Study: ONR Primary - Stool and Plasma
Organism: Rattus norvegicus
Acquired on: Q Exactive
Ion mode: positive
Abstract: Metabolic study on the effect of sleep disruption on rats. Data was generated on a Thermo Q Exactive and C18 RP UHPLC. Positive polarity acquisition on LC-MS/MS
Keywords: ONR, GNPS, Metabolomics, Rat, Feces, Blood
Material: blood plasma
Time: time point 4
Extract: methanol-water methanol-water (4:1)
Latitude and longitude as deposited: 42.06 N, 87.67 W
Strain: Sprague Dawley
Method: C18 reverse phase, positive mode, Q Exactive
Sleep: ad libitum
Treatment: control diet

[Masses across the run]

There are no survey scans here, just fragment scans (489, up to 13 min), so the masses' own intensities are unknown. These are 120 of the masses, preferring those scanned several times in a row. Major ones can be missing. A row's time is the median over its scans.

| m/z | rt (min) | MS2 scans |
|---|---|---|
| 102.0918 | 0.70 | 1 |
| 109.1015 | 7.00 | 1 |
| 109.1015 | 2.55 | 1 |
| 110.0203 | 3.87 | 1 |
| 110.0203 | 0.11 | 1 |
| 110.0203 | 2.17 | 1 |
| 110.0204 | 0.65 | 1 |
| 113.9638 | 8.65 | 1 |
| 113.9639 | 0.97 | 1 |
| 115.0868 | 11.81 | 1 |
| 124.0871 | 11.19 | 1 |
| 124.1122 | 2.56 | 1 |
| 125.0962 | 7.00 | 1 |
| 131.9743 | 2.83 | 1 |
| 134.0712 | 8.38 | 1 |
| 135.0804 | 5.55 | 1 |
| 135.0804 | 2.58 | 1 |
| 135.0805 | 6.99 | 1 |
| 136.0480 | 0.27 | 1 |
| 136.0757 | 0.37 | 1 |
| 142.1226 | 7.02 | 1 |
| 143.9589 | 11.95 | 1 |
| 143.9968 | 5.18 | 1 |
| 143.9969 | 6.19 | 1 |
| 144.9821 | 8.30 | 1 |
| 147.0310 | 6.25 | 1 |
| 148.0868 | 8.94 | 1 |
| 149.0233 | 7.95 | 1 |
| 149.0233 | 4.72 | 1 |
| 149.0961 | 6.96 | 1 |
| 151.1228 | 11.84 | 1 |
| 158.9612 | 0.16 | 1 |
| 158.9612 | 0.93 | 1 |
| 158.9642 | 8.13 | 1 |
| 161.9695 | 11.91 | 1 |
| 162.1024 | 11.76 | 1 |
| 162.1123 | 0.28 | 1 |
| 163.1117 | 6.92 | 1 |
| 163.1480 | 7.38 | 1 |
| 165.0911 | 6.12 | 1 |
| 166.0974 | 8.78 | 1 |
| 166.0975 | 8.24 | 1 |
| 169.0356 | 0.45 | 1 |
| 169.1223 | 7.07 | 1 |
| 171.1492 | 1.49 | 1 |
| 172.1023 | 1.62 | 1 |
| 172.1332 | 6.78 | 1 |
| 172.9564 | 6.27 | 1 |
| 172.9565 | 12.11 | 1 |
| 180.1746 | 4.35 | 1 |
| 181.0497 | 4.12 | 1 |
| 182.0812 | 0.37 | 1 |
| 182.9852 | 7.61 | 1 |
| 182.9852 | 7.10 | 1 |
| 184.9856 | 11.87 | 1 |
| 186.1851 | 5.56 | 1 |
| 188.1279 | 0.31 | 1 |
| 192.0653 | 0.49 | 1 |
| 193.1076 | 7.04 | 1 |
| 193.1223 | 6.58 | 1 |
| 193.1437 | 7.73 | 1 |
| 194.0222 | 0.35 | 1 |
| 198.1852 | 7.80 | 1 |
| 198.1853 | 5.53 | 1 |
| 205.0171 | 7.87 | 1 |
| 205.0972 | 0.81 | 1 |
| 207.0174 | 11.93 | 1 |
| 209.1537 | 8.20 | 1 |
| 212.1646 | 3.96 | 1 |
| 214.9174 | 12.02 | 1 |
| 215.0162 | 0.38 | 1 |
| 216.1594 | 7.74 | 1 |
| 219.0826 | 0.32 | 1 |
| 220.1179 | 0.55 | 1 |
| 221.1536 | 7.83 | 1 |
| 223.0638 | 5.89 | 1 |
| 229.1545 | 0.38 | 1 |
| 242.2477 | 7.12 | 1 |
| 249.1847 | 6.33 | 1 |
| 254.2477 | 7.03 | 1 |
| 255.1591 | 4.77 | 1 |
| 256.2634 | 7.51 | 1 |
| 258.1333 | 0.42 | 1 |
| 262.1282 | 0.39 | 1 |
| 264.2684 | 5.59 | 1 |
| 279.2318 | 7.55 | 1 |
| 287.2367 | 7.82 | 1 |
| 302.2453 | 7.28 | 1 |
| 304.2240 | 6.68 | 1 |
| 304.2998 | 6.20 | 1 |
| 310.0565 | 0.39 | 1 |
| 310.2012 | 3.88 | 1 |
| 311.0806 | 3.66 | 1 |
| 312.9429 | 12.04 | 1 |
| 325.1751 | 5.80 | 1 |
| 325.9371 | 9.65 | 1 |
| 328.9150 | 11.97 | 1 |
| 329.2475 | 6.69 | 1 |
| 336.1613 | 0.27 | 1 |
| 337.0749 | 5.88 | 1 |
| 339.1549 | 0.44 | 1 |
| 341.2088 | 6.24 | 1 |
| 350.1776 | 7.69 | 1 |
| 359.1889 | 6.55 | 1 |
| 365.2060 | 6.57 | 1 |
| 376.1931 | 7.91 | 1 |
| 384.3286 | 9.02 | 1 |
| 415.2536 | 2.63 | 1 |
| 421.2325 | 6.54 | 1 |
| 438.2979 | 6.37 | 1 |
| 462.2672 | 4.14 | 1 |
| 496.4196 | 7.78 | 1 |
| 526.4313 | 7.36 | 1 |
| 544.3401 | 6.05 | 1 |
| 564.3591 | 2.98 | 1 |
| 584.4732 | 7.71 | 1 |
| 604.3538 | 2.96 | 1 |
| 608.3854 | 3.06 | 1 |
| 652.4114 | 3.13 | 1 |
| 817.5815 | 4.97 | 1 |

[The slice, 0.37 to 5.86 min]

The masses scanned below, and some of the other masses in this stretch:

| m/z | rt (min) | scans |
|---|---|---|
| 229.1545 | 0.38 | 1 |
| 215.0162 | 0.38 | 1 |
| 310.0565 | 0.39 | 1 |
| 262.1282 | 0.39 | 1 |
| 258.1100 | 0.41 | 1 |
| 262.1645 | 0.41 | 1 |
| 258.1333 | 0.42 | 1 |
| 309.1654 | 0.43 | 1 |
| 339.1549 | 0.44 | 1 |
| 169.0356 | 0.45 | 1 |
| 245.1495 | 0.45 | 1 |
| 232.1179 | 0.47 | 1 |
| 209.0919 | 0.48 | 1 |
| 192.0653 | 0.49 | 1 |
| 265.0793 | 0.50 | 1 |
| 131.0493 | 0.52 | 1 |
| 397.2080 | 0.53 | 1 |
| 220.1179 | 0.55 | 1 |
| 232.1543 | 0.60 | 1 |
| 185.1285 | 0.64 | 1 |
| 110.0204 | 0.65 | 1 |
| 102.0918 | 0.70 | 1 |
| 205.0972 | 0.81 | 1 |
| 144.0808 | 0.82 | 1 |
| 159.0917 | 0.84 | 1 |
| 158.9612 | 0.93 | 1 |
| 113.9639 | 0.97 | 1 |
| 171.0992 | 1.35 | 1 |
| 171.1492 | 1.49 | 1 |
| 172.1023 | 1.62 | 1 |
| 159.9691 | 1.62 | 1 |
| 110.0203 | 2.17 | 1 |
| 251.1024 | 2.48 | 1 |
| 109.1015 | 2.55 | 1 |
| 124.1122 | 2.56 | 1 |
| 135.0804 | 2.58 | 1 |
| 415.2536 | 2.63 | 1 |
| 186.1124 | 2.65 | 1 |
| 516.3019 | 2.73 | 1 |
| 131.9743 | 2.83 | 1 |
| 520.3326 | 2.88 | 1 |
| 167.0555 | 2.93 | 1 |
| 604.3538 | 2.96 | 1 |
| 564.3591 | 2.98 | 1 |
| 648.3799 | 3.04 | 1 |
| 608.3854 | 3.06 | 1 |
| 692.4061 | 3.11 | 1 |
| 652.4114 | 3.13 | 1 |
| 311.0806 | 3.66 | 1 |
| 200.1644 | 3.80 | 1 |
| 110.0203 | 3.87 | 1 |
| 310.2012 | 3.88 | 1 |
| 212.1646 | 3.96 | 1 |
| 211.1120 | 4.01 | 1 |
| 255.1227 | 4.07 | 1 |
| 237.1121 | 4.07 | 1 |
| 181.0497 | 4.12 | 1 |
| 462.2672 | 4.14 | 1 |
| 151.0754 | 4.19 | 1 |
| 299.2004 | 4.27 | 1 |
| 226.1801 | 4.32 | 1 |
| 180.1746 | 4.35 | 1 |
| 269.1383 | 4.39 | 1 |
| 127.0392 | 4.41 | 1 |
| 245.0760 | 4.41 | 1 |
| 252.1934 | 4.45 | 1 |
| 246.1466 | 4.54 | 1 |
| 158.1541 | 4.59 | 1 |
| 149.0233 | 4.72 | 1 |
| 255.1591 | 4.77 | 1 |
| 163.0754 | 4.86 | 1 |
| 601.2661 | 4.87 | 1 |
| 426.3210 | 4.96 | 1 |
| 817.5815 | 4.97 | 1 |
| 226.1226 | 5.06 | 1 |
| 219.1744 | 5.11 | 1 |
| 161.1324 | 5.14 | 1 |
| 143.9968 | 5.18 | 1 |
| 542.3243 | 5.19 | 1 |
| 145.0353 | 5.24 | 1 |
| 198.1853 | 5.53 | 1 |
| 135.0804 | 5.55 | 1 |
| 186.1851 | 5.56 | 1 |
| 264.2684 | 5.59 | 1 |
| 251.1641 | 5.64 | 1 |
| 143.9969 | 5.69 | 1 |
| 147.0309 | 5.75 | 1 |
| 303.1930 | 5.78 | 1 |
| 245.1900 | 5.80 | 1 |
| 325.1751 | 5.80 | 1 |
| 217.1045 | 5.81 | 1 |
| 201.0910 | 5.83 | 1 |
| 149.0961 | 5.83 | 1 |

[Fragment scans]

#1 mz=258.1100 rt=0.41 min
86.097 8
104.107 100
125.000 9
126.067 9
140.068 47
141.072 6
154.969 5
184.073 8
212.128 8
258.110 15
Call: The ion is C8H21NO6P+.
Assigned peaks:
- 258.110 = C8H21NO6P+ (precursor)
- 184.073 = C5H15NO4P+
- 125.000 = C2H6O4P+
- 104.107 = C5H14NO+
- 86.097 = C5H12N+

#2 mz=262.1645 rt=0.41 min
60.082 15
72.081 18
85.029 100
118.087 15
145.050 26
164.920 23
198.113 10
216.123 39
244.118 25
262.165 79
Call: Lipid: CAR 5:0;O (C12H23NO5, [M+H]+). Only the carbons, unsaturation and extra oxygens of the chain are known.
Assigned peaks:
- 262.165 = C12H24NO5+ (precursor)
- 216.123 = C10H18NO4+
- 198.113 = C10H16NO3+
- 145.050 = C6H9O4+
- 118.087 = C5H12NO2+
- 85.029 = C4H5O2+
- 72.081 = C4H10N+
- 60.082 = C3H10N+

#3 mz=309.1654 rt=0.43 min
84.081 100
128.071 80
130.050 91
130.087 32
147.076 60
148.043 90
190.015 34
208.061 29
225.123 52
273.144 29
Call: Likely formula C12H24N2O7 ([M+H]+, ion C12H25N2O7+).
Ranked candidates for C12H24N2O7 [M+H]+:
- fructosyl-lysine, NC(CCCCNCC(=O)C(O)C(O)C(O)CO)C(=O)O 0.31
- NCCCCC(NCC1(O)OC(CO)C(O)C1O)C(=O)O 0.05
- NCCCCC(NCC(=O)C(O)C(O)C(O)CO)C(=O)O 0.05
- not listed 0.59
Assigned peaks:
- 225.123 = C11H17N2O3+
- 147.076 = C5H11N2O3+
- 130.087 = C6H12NO2+
- 130.050 = C5H8NO3+
- 128.071 = C6H10NO2+
- 84.081 = C5H10N+

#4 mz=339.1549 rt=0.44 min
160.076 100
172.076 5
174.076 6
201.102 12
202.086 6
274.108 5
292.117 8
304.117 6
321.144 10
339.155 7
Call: Likely formula C16H22N2O6 ([M+H]+, ion C16H23N2O6+).
Ranked candidates for C16H22N2O6 [M+H]+:
- Oc1ccc2[nH]cc(CCNCC3(O)OCC(O)C(O)C3O)c2c1 0.11
- OCC1OC(O)C(NCCc2c[nH]c3ccc(O)cc23)C(O)C1O (in silico) 0.04
- OCC1OC(NCCc2c[nH]c3ccc(O)cc23)C(O)C(O)C1O (in silico) 0.04
- not listed 0.81
Assigned peaks:
- 339.155 = C16H23N2O6+ (precursor)
- 274.108 = C15H16NO4+
- 202.086 = C12H12NO2+
- 201.102 = C12H13N2O+
- 174.076 = C7H12NO4+
- 172.076 = C11H10NO+
- 160.076 = C10H10NO+

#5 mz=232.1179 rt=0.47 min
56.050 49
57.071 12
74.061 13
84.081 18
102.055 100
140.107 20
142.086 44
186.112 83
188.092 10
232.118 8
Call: Likely formula C10H17NO5 ([M+H]+, ion C10H18NO5+).
Assigned peaks:
- 232.118 = C10H18NO5+ (precursor)
- 188.092 = C8H14NO4+
- 186.112 = C9H16NO3+
- 142.086 = C7H12NO2+
- 140.107 = C8H14NO+
- 102.055 = C4H8NO2+
- 84.081 = C5H10N+
- 74.061 = C3H8NO+
- 57.071 = C4H9+
- 56.050 = C3H6N+

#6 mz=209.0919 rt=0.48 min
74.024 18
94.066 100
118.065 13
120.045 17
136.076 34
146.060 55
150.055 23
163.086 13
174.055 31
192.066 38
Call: Kynurenine, C10H12N2O3, [M+H]+, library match (level 2). SMILES Nc1ccccc1C(=O)CC(N)C(=O)O.
Assigned peaks:
- 192.066 = C10H10NO3+
- 174.055 = C10H8NO2+
- 163.086 = C9H11N2O+
- 150.055 = C8H8NO2+
- 146.060 = C9H8NO+
- 136.076 = C8H10NO+ (piece *CC(=O)c1ccccc1N)
- 120.045 = C7H6NO+ (piece *C(=O)c1ccccc1N)
- 118.065 = C8H8N+
- 94.066 = C6H8N+ (piece *c1ccccc1N)
- 74.024 = C2H4NO2+

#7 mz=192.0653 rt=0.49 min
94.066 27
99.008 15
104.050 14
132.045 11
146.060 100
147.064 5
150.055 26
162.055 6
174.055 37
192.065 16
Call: Appears at about the same time as scan 6, and the two masses fit one molecule, C10H12N2O3, as [M+H]+ there and [M+H-NH3]+ here. So this ion is probably C10H10NO3+.
Assigned peaks:
- 192.065 = C10H10NO3+ (precursor)
- 174.055 = C10H8NO2+
- 162.055 = C9H8NO2+
- 150.055 = C8H8NO2+
- 146.060 = C9H8NO+
- 132.045 = C8H6NO+
- 104.050 = C7H6N+
- 99.008 = C4H3O3+
- 94.066 = C6H8N+

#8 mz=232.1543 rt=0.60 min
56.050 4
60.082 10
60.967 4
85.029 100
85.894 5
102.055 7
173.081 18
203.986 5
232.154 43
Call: Level 3: CAR 4:0 | C11H21NO4 | [M+H]+. The spectrum gives chain length, not branching or attachment site.
Assigned peaks:
- 232.154 = C11H22NO4+ (precursor)
- 173.081 = C8H13O4+
- 102.055 = C4H8NO2+
- 85.029 = C4H5O2+
- 60.082 = C3H10N+
- 56.050 = C3H6N+

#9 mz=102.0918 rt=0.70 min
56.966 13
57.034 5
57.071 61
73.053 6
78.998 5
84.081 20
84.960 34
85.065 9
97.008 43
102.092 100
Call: The ion is C5H12NO+.
Assigned peaks:
- 102.092 = C5H12NO+ (precursor)
- 85.065 = C5H9O+
- 84.081 = C5H10N+
- 57.071 = C4H9+
- 57.034 = C3H5O+

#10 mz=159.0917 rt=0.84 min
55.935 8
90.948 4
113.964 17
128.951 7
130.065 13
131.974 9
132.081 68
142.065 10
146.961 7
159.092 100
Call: The ion is C10H11N2+.
Assigned peaks:
- 159.092 = C10H11N2+ (precursor)
- 142.065 = C10H8N+
- 132.081 = C9H10N+
- 130.065 = C9H8N+

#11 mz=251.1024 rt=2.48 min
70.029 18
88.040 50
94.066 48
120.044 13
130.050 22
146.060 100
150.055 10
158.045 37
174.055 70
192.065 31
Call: Level 2: C12H14N2O4 | [M+H]+ | CC(=O)NC(CC(=O)c1ccccc1N)C(=O)O.
Assigned peaks:
- 192.065 = C10H10NO3+ (piece *C(CC(=O)c1ccccc1N)C(=O)O)
- 174.055 = C10H8NO2+
- 158.045 = C6H8NO4+ (piece *C(=O)CC(NC(C)=O)C(=O)O)
- 150.055 = C8H8NO2+
- 146.060 = C9H8NO+
- 130.050 = C5H8NO3+ (piece *CC(NC(C)=O)C(=O)O)
- 120.044 = C7H6NO+ (piece *C(=O)c1ccccc1N)
- 94.066 = C6H8N+ (piece *c1ccccc1N)
- 88.040 = C3H6NO2+
- 70.029 = C3H4NO+

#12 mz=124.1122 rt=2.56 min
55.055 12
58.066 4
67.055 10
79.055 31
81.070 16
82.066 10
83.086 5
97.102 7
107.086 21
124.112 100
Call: The ion is C8H14N+.
Assigned peaks:
- 124.112 = C8H14N+ (precursor)
- 107.086 = C8H11+
- 97.102 = C7H13+
- 83.086 = C6H11+
- 82.066 = C5H8N+
- 81.070 = C6H9+
- 79.055 = C6H7+
- 67.055 = C5H7+
- 58.066 = C3H8N+
- 55.055 = C4H7+

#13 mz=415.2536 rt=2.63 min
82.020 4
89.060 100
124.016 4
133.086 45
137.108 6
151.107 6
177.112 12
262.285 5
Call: [M+H]+ of C18H38O10: Nonaethylene glycol, OCCOCCOCCOCCOCCOCCOCCOCCOCCO. Likely class: Organooxygen compounds.
Ranked candidates for C18H38O10 [M+H]+:
- Nonaethylene glycol, OCCOCCOCCOCCOCCOCCOCCOCCOCCO 0.90
- not listed 0.10
Assigned peaks:
- 177.112 = C8H17O4+ (piece *CCOCCOCCOCCO)
- 133.086 = C6H13O3+ (piece *CCOCCOCCO)
- 89.060 = C4H9O2+ (piece *CCOCCO)

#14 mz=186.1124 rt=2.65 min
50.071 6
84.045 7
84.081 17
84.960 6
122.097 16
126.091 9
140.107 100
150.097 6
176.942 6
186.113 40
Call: Likely formula C9H15NO3 ([M+H]+, ion C9H16NO3+).
Assigned peaks:
- 186.113 = C9H16NO3+ (precursor)
- 140.107 = C8H14NO+
- 126.091 = C7H12NO+
- 122.097 = C8H12N+
- 84.081 = C5H10N+
- 84.045 = C4H6NO+

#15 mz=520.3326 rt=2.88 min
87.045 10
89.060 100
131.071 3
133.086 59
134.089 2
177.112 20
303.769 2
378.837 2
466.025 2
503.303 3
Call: Level 2: undecaethylene glycol | C22H46O12 | [M+NH4]+ | OCCOCCOCCOCCOCCOCCOCCOCCOCCOCCOCCO Regioisomers cannot be ruled out by MS2.
Assigned peaks:
- 177.112 = C8H17O4+ (piece *CCOCCOCCOCCO)
- 133.086 = C6H13O3+ (piece *CCOCCOCCO)
- 131.071 = C6H11O3+
- 89.060 = C4H9O2+ (piece *CCOCCO)
- 87.045 = C4H7O2+

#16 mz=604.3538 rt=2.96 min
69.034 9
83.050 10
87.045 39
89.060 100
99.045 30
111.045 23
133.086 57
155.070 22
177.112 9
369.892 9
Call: Likely formula C26H50O14 ([M+NH4]+, ion C26H54NO14+).
Ranked candidates for C26H50O14 [M+NH4]+:
- OCCOCCOCCOCCOCCOC1COC2C(OCCOCCOCCOCCOCCO)COC12 (in silico) 0.11
- OCCOCCOCCOCCOCCOCCOC1COC2C(OCCOCCOCCOCCO)COC12 (in silico) 0.04
- not listed 0.85
Assigned peaks:
- 177.112 = C8H17O4+
- 155.070 = C8H11O3+
- 133.086 = C6H13O3+
- 111.045 = C6H7O2+
- 99.045 = C5H7O2+
- 89.060 = C4H9O2+
- 87.045 = C4H7O2+
- 83.050 = C5H7O+
- 69.034 = C4H5O+

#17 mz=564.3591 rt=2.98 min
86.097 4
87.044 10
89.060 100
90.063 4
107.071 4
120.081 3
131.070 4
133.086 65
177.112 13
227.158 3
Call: C24H50O13, [M+NH4]+: dodecaethylene glycol or an isomer (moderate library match). OCCOCCOCCOCCOCCOCCOCCOCCOCCOCCOCCOCCO.
Assigned peaks:
- 177.112 = C8H17O4+
- 133.086 = C6H13O3+
- 131.070 = C6H11O3+
- 89.060 = C4H9O2+
- 87.044 = C4H7O2+

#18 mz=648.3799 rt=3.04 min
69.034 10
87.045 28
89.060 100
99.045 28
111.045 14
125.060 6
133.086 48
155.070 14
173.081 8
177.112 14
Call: Likely formula C28H54O15 ([M+NH4]+, ion C28H58NO15+).
Ranked candidates for C28H54O15 [M+NH4]+:
- OCCOCCOCCOCCOCCOCCOC1COC2C(OCCOCCOCCOCCOCCO)COC12 (in silico) 0.14
- not listed 0.86
Assigned peaks:
- 177.112 = C8H17O4+
- 173.081 = C8H13O4+
- 155.070 = C8H11O3+
- 133.086 = C6H13O3+
- 125.060 = C7H9O2+
- 111.045 = C6H7O2+
- 99.045 = C5H7O2+
- 89.060 = C4H9O2+
- 87.045 = C4H7O2+
- 69.034 = C4H5O+

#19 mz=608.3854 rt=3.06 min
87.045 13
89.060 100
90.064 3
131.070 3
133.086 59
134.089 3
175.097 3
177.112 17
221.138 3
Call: Level 3: C26H54O14 | [M+NH4]+ | HO-PEG13-OH or isomer | OCCOCCOCCOCCOCCOCCOCCOCCOCCOCCOCCOCCOCCO.
Assigned peaks:
- 221.138 = C10H21O5+
- 177.112 = C8H17O4+
- 133.086 = C6H13O3+
- 89.060 = C4H9O2+
- 87.045 = C4H7O2+

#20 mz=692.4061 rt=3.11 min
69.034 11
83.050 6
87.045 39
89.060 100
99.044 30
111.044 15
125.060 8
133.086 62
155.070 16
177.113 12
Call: Likely formula C30H58O16 ([M+NH4]+, ion C30H62NO16+).
Assigned peaks:
- 177.113 = C8H17O4+
- 155.070 = C8H11O3+
- 133.086 = C6H13O3+
- 125.060 = C7H9O2+
- 111.044 = C6H7O2+
- 99.044 = C5H7O2+
- 89.060 = C4H9O2+
- 87.045 = C4H7O2+
- 83.050 = C5H7O+
- 69.034 = C4H5O+

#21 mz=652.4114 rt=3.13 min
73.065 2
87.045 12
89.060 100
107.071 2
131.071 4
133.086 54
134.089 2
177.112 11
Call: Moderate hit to HO-PEG14-OH, OCCOCCOCCOCCOCCOCCOCCOCCOCCOCCOCCOCCOCCOCCO; C28H58O15 as [M+NH4]+. The formula is firmer than the structure.
Assigned peaks:
- 177.112 = C8H17O4+
- 133.086 = C6H13O3+
- 131.071 = C6H11O3+
- 89.060 = C4H9O2+
- 87.045 = C4H7O2+
- 73.065 = C4H9O+

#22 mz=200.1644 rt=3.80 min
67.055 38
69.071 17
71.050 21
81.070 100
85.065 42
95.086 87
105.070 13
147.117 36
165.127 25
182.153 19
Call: The ion is C11H22NO2+.
Assigned peaks:
- 182.153 = C11H20NO+
- 165.127 = C11H17O+
- 147.117 = C11H15+
- 105.070 = C8H9+
- 95.086 = C7H11+
- 85.065 = C5H9O+
- 81.070 = C6H9+
- 71.050 = C4H7O+
- 69.071 = C5H9+
- 67.055 = C5H7+

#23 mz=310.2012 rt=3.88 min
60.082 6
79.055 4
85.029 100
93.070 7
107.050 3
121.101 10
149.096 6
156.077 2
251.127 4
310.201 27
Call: Level 3: CAR 10:3 | C17H27NO4 | [M+H]+.
Assigned peaks:
- 310.201 = C17H28NO4+ (precursor)
- 149.096 = C10H13O+
- 121.101 = C9H13+
- 93.070 = C7H9+
- 85.029 = C4H5O2+
- 60.082 = C3H10N+

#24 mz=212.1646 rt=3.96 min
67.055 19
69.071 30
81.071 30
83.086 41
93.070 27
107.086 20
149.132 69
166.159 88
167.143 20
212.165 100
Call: Level 3: related to the [M+H-H2O]+ ion of Dodecanedioic acid, O=C(O)CCCCCCCCCCC(=O)O, with +HN -O (-0.9840 Da). 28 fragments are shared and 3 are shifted. Ion formula C12H22NO2+. Treat the relationship as a lead only.
Assigned peaks:
- 212.165 = C12H22NO2+ (precursor)
- 167.143 = C11H19O+
- 166.159 = C11H20N+
- 149.132 = C11H17+
- 107.086 = C8H11+
- 93.070 = C7H9+
- 83.086 = C6H11+
- 81.071 = C6H9+
- 69.071 = C5H9+
- 67.055 = C5H7+

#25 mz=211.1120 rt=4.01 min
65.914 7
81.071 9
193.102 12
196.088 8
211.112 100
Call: The ion is C15H15O+.
Ranked candidates for C15H14O [M+H]+:
- CC1=CC=c2c3c(oc2=CC1)C=CCC=C3 0.12
- 4-benzylidene-2,6-dimethylcyclohexa-2,5-dien-1-one, CC1=CC(=Cc2ccccc2)C=C(C)C1=O 0.05
- 2-[(1S)-cyclohex-2-en-1-yl]inden-1-one, O=C1C(C2C=CCCC2)=Cc2ccccc21 0.05
- not listed 0.78
Assigned peaks:
- 211.112 = C15H15O+ (precursor)
- 196.088 = C14H12O+•
- 193.102 = C15H13+
- 81.071 = C6H9+

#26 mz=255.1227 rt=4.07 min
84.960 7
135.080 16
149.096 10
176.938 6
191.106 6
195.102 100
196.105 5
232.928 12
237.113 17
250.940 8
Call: Likely formula C13H18O5 ([M+H]+, ion C13H19O5+).
Ranked candidates for C13H18O5 [M+H]+:
- 3,4-dimethyl-5-carboxyethyl-2-furanbutanoic acid, Cc1c(CCCC(=O)O)oc(CCC(=O)O)c1C 0.49
- 4-methyl-5-carboxyethyl-2-furanpentanoic acid, Cc1cc(CCCCC(=O)O)oc1CCC(=O)O 0.11
- not listed 0.40
Assigned peaks:
- 237.113 = C13H17O4+
- 195.102 = C11H15O3+
- 191.106 = C12H15O2+
- 149.096 = C10H13O+
- 135.080 = C9H11O+

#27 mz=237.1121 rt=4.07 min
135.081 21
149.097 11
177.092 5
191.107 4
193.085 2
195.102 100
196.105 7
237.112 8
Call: Comes out with scan 26, and the two masses fit one molecule, C13H18O5, as [M+H]+ there and [M+H-H2O]+ here. The ion is then C13H17O4+.
Assigned peaks:
- 237.112 = C13H17O4+ (precursor)
- 195.102 = C11H15O3+
- 177.092 = C11H13O2+
- 149.097 = C10H13O+
- 135.081 = C9H11O+

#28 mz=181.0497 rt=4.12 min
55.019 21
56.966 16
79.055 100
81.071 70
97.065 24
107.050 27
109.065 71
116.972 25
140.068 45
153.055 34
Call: The ion is C9H9O4+.
Assigned peaks:
- 153.055 = C8H9O3+
- 109.065 = C7H9O+
- 107.050 = C7H7O+
- 97.065 = C6H9O+
- 81.071 = C6H9+
- 79.055 = C6H7+
- 55.019 = C3H3O+

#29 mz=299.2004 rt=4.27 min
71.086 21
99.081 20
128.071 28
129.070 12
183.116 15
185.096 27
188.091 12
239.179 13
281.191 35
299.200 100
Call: The ion is C20H27O2+.
Assigned peaks:
- 299.200 = C20H27O2+ (precursor)
- 281.191 = C20H25O+
- 239.179 = C18H23+
- 185.096 = C13H13O+
- 183.116 = C14H15+
- 129.070 = C10H9+
- 99.081 = C6H11O+
- 71.086 = C5H11+

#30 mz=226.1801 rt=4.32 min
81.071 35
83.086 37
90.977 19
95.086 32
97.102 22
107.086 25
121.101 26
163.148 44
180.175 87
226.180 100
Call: The ion is C13H24NO2+.
Ranked candidates:
- 13-amino-13-oxotridecanoic acid, NC(=O)CCCCCCCCCCCC(=O)O as [M+H-H2O]+ (in silico) 0.09
- azacyclotetradecane-2,14-dione, O=C1CCCCCCCCCCCC(=O)N1 as [M+H]+ 0.03
- 12-(methylamino)-12-oxododecanoic acid, CNC(=O)CCCCCCCCCCC(=O)O as [M+H-H2O]+ 0.03
- not listed 0.85
Assigned peaks:
- 226.180 = C13H24NO2+ (precursor)
- 180.175 = C12H22N+
- 163.148 = C12H19+
- 121.101 = C9H13+
- 107.086 = C8H11+
- 97.102 = C7H13+
- 95.086 = C7H11+
- 83.086 = C6H11+
- 81.071 = C6H9+

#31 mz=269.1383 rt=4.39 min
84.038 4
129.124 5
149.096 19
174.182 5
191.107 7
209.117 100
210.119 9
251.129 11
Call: The ion is C14H21O5+.
Assigned peaks:
- 251.129 = C14H19O4+
- 209.117 = C12H17O3+
- 191.107 = C12H15O2+
- 149.096 = C10H13O+

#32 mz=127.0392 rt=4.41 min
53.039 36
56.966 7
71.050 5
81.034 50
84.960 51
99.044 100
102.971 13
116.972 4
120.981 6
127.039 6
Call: The ion is C6H7O3+.
Assigned peaks:
- 127.039 = C6H7O3+ (precursor)
- 99.044 = C5H7O2+
- 81.034 = C5H5O+
- 71.050 = C4H7O+
- 53.039 = C4H5+

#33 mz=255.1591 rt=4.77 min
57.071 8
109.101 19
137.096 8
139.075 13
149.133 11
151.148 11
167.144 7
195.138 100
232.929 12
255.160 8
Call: Likely formula C14H22O4 ([M+H]+, ion C14H23O4+).
Assigned peaks:
- 255.160 = C14H23O4+ (precursor)
- 195.138 = C12H19O2+
- 167.144 = C11H19O+
- 151.148 = C11H19+
- 149.133 = C11H17+
- 139.075 = C8H11O2+
- 137.096 = C9H13O+
- 109.101 = C8H13+
- 57.071 = C4H9+

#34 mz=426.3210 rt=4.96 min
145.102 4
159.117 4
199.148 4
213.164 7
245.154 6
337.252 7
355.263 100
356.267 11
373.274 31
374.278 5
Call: Neutral formula C24H40O5 ([M+NH4]+); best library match cholic acid, SMILES CC(CCC(=O)O)C1CCC2C3C(O)CC4CC(O)CCC4(C)C3CC(O)C12C.
Assigned peaks:
- 373.274 = C24H37O3+
- 355.263 = C24H35O2+
- 213.164 = C16H21+
- 199.148 = C15H19+
- 159.117 = C12H15+
- 145.102 = C11H13+

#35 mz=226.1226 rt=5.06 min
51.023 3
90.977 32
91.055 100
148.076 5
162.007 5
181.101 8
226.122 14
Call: The ion is C15H16NO+.
Assigned peaks:
- 226.122 = C15H16NO+ (precursor)
- 181.101 = C14H13+
- 148.076 = C9H10NO+
- 91.055 = C7H7+

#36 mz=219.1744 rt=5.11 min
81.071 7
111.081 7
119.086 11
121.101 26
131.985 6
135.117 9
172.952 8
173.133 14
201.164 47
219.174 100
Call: The ion is C15H23O+.
Assigned peaks:
- 219.174 = C15H23O+ (precursor)
- 201.164 = C15H21+
- 173.133 = C13H17+
- 135.117 = C10H15+
- 121.101 = C9H13+
- 119.086 = C9H11+
- 111.081 = C7H11O+
- 81.071 = C6H9+

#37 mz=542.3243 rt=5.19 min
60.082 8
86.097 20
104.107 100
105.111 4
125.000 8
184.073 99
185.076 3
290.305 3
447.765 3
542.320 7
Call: lysophosphatidylcholine; LPC 20:5; C28H48NO7P; [M+H]+. Double-bond position and branching are not determined.
Assigned peaks:
- 542.320 = C28H49NO7P+ (precursor)
- 184.073 = C5H15NO4P+
- 125.000 = C2H6O4P+
- 104.107 = C5H14NO+
- 86.097 = C5H12N+
- 60.082 = C3H10N+

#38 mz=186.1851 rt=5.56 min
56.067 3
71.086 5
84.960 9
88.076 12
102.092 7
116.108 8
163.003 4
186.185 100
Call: Likely formula C11H23NO ([M+H]+, ion C11H24NO+).
Ranked candidates for C11H23NO [M+H]+:
- N-methyldecanamide, CCCCCCCCCC(=O)NC 0.07
- undecanamide, CCCCCCCCCCC(N)=O 0.07
- not listed 0.86
Assigned peaks:
- 186.185 = C11H24NO+ (precursor)
- 116.108 = C6H14NO+
- 102.092 = C5H12NO+
- 88.076 = C4H10NO+
- 71.086 = C5H11+

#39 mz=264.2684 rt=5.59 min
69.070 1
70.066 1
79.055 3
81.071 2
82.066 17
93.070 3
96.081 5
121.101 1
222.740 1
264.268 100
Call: The ion is C18H34N+.
Assigned peaks:
- 264.268 = C18H34N+ (precursor)
- 121.101 = C9H13+
- 96.081 = C6H10N+
- 93.070 = C7H9+
- 82.066 = C5H8N+
- 81.071 = C6H9+
- 79.055 = C6H7+
- 70.066 = C4H8N+
- 69.070 = C5H9+

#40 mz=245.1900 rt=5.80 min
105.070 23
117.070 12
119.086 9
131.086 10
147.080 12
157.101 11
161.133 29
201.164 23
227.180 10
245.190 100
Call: The ion is C17H25O+.
Ranked candidates for C17H26O2 [M+H-H2O]+:
- 5-(4-hexylphenyl)pentanoic acid, CCCCCCc1ccc(CCCCC(=O)O)cc1 0.06
- 6-(4-pentylphenyl)hexanoic acid, CCCCCc1ccc(CCCCCC(=O)O)cc1 0.05
- not listed 0.89
Assigned peaks:
- 245.190 = C17H25O+ (precursor)
- 227.180 = C17H23+
- 201.164 = C15H21+
- 161.133 = C12H17+
- 157.101 = C12H13+
- 147.080 = C10H11O+
- 131.086 = C10H11+
- 119.086 = C9H11+
- 117.070 = C9H9+
- 105.070 = C8H9+

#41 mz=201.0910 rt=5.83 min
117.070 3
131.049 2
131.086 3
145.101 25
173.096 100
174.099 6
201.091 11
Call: The ion is C13H13O2+.
Assigned peaks:
- 201.091 = C13H13O2+ (precursor)
- 173.096 = C12H13O+
- 145.101 = C11H13+

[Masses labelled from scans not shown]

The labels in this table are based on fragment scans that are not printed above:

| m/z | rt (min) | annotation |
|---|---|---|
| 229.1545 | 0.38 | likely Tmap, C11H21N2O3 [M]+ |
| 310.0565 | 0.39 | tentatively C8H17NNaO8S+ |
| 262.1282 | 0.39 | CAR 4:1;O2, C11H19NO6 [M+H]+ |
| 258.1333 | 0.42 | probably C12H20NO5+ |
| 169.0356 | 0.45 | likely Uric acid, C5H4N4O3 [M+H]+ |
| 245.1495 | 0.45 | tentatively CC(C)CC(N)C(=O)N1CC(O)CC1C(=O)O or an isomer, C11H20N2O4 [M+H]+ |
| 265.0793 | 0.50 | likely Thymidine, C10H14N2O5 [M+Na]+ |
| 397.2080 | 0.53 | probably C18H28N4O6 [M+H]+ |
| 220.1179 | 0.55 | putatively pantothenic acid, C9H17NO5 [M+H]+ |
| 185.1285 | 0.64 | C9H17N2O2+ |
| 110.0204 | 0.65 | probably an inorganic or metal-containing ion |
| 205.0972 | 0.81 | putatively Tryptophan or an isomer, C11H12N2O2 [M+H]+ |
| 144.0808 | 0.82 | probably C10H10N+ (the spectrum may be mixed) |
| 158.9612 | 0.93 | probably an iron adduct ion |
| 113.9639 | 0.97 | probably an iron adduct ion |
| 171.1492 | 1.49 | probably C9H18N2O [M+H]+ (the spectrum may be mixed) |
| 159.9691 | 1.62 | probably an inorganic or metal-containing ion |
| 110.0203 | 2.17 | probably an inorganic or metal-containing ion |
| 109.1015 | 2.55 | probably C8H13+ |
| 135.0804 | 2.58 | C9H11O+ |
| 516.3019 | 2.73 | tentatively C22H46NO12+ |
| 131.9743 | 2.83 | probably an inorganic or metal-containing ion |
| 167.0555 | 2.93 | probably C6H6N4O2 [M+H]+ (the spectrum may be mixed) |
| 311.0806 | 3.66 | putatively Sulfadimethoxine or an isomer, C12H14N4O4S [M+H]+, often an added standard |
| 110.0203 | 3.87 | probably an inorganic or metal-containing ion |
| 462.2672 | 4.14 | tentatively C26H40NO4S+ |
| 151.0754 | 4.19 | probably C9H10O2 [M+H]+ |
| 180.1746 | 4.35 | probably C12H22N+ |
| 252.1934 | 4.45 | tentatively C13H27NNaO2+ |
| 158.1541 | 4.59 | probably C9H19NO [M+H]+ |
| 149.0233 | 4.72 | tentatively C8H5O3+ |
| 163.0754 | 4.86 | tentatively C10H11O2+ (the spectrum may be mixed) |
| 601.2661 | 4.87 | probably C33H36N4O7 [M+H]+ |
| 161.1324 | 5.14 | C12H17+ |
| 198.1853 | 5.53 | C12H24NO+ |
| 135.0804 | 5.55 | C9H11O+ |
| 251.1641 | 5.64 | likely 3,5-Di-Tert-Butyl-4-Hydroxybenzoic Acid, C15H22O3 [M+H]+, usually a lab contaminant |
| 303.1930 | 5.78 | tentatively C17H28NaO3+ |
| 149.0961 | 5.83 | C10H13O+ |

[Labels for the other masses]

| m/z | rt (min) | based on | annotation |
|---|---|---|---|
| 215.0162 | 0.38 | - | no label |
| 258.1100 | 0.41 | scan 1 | C8H21NO6P+ |
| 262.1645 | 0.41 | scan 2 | CAR 5:0;O, C12H23NO5 [M+H]+ |
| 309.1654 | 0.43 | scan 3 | probably C12H24N2O7 [M+H]+ |
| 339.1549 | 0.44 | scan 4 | probably C16H22N2O6 [M+H]+ |
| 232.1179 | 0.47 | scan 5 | probably C10H17NO5 [M+H]+ |
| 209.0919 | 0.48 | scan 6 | putatively Kynurenine, C10H12N2O3 [M+H]+ |
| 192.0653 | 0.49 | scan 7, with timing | probably [M+H-NH3]+ of the molecule that gives 209.0919 (putatively Kynurenine) |
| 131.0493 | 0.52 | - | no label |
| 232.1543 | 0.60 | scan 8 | CAR 4:0, C11H21NO4 [M+H]+ |
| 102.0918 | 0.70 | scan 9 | C5H12NO+ |
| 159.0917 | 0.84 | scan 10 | C10H11N2+ |
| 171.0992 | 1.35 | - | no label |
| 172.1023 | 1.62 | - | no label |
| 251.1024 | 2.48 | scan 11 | putatively CC(=O)NC(CC(=O)c1ccccc1N)C(=O)O, C12H14N2O4 [M+H]+ |
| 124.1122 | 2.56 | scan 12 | C8H14N+ |
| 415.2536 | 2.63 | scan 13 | Nonaethylene glycol, C18H38O10 [M+H]+, usually a lab contaminant |
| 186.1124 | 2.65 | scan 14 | probably C9H15NO3 [M+H]+ |
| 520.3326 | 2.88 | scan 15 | putatively undecaethylene glycol, C22H46O12 [M+NH4]+, usually a lab contaminant |
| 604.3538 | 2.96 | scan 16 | probably C26H50O14 [M+NH4]+ |
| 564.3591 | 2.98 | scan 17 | tentatively dodecaethylene glycol or an isomer, C24H50O13 [M+NH4]+, usually a lab contaminant |
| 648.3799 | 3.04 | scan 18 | probably C28H54O15 [M+NH4]+ |
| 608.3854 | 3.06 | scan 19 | tentatively HO-PEG13-OH or an isomer, C26H54O14 [M+NH4]+, usually a lab contaminant |
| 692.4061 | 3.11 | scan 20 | probably C30H58O16 [M+NH4]+ |
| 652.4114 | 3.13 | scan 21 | tentatively HO-PEG14-OH or an isomer, C28H58O15 [M+NH4]+, usually a lab contaminant |
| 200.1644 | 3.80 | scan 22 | C11H22NO2+ |
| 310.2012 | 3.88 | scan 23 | CAR 10:3, C17H27NO4 [M+H]+ |
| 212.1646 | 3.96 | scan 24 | C12H22NO2+ |
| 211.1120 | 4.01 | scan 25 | C15H15O+ |
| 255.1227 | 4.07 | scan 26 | probably C13H18O5 [M+H]+ |
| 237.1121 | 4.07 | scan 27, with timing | probably [M+H-H2O]+ of the molecule that gives 255.1227 (C13H18O5) |
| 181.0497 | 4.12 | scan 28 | C9H9O4+ |
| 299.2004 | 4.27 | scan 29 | C20H27O2+ |
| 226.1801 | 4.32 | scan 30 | C13H24NO2+ |
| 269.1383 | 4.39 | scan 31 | C14H21O5+ |
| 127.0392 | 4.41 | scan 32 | C6H7O3+ |
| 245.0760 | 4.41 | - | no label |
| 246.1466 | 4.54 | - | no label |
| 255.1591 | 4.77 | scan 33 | probably C14H22O4 [M+H]+ |
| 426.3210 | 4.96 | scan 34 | putatively cholic acid, C24H40O5 [M+NH4]+ |
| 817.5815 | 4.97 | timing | probably [2M+H]+ of the molecule that gives 426.3210 (putatively cholic acid) |
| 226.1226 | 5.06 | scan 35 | C15H16NO+ |
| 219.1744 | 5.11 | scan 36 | C15H23O+ |
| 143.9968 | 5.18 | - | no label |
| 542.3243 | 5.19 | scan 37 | LPC 20:5, C28H48NO7P [M+H]+ |
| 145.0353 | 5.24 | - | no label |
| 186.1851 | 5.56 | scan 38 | probably C11H23NO [M+H]+ |
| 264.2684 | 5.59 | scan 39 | C18H34N+ |
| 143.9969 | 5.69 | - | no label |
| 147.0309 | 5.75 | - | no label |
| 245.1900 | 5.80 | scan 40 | C17H25O+ |
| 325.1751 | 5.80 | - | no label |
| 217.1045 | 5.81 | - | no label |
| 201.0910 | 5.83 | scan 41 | C13H13O2+ |

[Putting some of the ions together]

- At 0.48 min, 2 masses probably come from one molecule, putatively Kynurenine (C10H12N2O3): 209.0919 [M+H]+ and 192.0653 [M+H-NH3]+.
- At 4.07 min, 2 masses probably come from one molecule, C13H18O5: 255.1227 [M+H]+ and 237.1121 [M+H-H2O]+.
- At 4.96 min, 2 masses probably come from one molecule, putatively cholic acid (C24H40O5): 426.3210 [M+NH4]+ and 817.5815 [2M+H]+.